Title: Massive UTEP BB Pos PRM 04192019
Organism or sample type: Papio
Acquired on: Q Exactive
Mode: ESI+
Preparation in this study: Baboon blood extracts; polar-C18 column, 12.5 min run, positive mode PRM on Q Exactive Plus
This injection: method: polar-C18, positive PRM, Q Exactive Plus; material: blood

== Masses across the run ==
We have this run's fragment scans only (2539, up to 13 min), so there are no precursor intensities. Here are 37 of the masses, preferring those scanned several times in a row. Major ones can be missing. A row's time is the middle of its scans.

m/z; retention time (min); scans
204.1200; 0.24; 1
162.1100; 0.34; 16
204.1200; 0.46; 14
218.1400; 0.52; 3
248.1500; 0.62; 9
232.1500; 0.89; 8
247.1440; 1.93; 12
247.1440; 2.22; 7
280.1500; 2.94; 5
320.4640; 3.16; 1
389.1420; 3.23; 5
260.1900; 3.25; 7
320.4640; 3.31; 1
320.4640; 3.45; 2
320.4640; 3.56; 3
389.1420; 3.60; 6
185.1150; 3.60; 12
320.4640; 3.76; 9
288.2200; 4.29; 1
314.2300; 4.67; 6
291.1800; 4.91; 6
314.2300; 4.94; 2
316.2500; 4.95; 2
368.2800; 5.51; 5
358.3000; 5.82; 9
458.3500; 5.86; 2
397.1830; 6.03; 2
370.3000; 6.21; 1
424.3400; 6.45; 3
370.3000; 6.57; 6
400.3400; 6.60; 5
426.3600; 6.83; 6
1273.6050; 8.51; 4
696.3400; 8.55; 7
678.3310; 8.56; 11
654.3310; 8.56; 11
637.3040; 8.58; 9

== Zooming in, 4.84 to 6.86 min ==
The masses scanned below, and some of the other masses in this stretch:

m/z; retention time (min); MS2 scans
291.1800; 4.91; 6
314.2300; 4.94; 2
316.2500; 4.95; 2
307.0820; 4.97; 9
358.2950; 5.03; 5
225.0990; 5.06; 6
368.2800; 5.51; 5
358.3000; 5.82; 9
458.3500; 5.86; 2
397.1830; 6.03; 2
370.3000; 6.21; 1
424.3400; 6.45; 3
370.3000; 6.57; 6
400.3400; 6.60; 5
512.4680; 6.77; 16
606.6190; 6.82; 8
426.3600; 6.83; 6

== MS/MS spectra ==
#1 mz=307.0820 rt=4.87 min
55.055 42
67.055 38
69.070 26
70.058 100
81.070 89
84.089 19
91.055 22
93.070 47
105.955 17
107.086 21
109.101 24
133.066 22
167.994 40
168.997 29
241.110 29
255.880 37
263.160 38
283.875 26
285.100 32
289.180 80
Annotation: Tentative composition C16H11N4O3+. The call may need more than this one scan.

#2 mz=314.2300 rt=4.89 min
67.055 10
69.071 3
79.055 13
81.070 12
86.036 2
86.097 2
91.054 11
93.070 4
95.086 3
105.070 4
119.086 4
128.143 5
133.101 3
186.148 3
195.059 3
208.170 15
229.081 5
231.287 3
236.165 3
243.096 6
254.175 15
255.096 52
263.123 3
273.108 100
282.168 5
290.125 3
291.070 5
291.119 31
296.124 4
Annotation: Tentative composition C17H32NO4+. A better scan would help confirm this. Some main peaks are unassigned, so the spectrum may be mixed.

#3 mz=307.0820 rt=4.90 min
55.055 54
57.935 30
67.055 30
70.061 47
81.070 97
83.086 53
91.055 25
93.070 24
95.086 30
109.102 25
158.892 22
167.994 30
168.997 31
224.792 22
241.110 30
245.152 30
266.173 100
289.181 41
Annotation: Tentative composition C16H11N4O3+. The call may need more than this one scan.

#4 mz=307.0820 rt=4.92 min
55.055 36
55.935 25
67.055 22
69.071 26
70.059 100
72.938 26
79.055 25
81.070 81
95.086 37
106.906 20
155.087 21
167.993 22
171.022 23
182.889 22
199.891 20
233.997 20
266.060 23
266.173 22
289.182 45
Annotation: Fragments with one fitting formula: 155.087 C12H11+, 95.086 C7H11+, 81.070 C6H9+, 79.055 C6H7+, 69.071 C5H9+, 67.055 C5H7+, 55.055 C4H7+.

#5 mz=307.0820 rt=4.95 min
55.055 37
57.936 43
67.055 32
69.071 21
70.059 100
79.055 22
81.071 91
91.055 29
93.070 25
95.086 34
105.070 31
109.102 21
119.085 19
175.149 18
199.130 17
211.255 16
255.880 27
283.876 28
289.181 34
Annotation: Fragments with one fitting formula: 109.102 C8H13+, 105.070 C8H9+, 95.086 C7H11+, 93.070 C7H9+, 91.055 C7H7+, 81.071 C6H9+, 79.055 C6H7+, 69.071 C5H9+, 67.055 C5H7+, 55.055 C4H7+. Possible markers: 91.055 (benzyl or tropylium).

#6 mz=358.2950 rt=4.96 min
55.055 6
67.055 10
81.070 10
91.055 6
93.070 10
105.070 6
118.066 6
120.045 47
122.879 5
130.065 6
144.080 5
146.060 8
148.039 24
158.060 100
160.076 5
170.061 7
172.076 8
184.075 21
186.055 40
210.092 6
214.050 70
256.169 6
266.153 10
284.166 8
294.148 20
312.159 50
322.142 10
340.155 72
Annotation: Tentative composition C20H40NO4+. A better scan would help confirm this.

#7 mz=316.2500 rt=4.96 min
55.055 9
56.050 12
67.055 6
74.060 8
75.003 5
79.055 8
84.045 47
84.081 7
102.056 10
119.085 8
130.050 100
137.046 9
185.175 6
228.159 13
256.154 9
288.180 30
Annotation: Tentative composition C17H34NO4+. A better scan would help confirm this. Estimated probability 0.75.
Peaks:
- 55.055 C4H7+
- 56.050 C3H6N+
- 67.055 C5H7+
- 74.060 C3H8NO+
- 79.055 C6H7+
- 84.045 C4H6NO+
- 84.081 C5H10N+
- 102.056 C4H8NO2+
- 119.085 C9H11+
- 130.050 C5H8NO3+ (C12H26O lost)
- 228.159 C12H22NO3+ (C5H12O lost)

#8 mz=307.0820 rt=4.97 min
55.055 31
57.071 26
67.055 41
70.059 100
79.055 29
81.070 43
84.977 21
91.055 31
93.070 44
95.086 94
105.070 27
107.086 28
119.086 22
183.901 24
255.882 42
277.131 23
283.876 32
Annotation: Tentative composition C16H11N4O3+. The call may need more than this one scan.

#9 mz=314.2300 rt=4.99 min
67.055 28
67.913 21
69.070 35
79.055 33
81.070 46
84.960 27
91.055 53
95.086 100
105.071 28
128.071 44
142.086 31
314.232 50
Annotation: Fragments with one fitting formula: 105.071 C8H9+, 95.086 C7H11+, 91.055 C7H7+, 81.070 C6H9+, 79.055 C6H7+, 69.070 C5H9+, 67.055 C5H7+. Possible markers: 91.055 (benzyl or tropylium). Formula candidates: C17H32NO4+ 0.33.

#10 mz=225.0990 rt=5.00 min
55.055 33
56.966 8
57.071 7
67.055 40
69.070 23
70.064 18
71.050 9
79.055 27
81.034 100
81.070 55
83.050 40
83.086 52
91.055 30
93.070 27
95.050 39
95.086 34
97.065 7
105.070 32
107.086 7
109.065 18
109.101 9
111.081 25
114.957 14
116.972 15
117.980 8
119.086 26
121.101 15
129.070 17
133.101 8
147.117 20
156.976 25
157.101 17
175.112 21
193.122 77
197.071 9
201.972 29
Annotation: Fragments with one fitting formula: 119.086 C9H11+, 109.101 C8H13+, 107.086 C8H11+, 105.070 C8H9+, 95.086 C7H11+, 93.070 C7H9+, 91.055 C7H7+, 83.086 C6H11+, 81.070 C6H9+, 79.055 C6H7+, 70.064 C4H8N+, 69.070 C5H9+, 67.055 C5H7+, 57.071 C4H9+, 55.055 C4H7+. Possible markers: 91.055 (benzyl or tropylium), 70.064 (proline immonium).

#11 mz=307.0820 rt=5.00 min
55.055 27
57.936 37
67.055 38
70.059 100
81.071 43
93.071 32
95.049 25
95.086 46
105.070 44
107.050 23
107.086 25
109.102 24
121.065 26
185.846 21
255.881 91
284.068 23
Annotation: Fragments with one fitting formula: 109.102 C8H13+, 107.086 C8H11+, 105.070 C8H9+, 95.086 C7H11+, 93.071 C7H9+, 81.071 C6H9+, 67.055 C5H7+, 55.055 C4H7+.

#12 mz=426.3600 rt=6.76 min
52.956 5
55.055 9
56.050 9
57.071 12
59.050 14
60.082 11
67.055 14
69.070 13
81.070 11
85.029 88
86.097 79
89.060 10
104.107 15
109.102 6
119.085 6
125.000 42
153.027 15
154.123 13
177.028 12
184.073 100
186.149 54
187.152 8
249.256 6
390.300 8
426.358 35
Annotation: Fragments with one fitting formula: 109.102 C8H13+, 104.107 C5H14NO+, 89.060 C4H9O2+, 86.097 C5H12N+, 85.029 C4H5O2+, 81.070 C6H9+, 69.070 C5H9+, 67.055 C5H7+, 60.082 C3H10N+, 59.050 C3H7O+, 57.071 C4H9+, 56.050 C3H6N+, 55.055 C4H7+. Possible markers: 104.107 (choline), 85.029 (the acylcarnitine marker).

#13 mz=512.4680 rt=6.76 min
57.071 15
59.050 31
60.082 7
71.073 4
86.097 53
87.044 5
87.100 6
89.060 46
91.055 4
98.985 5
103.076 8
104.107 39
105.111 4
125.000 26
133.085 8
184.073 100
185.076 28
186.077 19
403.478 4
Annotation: Fragments with one fitting formula: 104.107 C5H14NO+, 89.060 C4H9O2+, 87.044 C4H7O2+, 86.097 C5H12N+, 60.082 C3H10N+, 59.050 C3H7O+, 57.071 C4H9+. Possible markers: 104.107 (choline), 89.060 (polyethylene glycol unit).

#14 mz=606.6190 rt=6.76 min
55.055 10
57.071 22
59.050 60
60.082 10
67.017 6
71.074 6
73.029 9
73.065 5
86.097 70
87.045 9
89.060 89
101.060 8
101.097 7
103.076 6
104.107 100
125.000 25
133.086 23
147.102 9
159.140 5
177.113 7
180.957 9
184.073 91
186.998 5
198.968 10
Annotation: Fragments with one fitting formula: 159.140 C9H19O2+, 104.107 C5H14NO+, 89.060 C4H9O2+, 87.045 C4H7O2+, 86.097 C5H12N+, 73.029 C3H5O2+, 60.082 C3H10N+, 59.050 C3H7O+, 57.071 C4H9+, 55.055 C4H7+. Possible markers: 104.107 (choline), 89.060 (polyethylene glycol unit).

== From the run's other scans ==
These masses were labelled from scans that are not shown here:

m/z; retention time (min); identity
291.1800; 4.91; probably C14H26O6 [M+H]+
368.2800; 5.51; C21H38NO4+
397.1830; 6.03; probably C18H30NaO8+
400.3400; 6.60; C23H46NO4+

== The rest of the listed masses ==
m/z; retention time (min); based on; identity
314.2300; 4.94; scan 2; tentatively C17H32NO4+ (the spectrum may be mixed)
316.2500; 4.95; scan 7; tentatively C17H34NO4+
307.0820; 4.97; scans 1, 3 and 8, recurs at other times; tentatively C16H11N4O3+ (perhaps background, or a peak's tail)
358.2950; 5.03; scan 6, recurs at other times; tentatively C20H40NO4+ (perhaps background, or a peak's tail)
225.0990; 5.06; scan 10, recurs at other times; unlabelled (perhaps background, or a peak's tail)
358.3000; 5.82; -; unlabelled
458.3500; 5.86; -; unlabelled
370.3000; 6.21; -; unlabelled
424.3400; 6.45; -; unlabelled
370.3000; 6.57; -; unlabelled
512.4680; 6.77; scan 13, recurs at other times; unlabelled (perhaps background, or a peak's tail)
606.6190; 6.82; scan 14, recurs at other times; unlabelled (perhaps background, or a peak's tail)
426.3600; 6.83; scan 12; unlabelled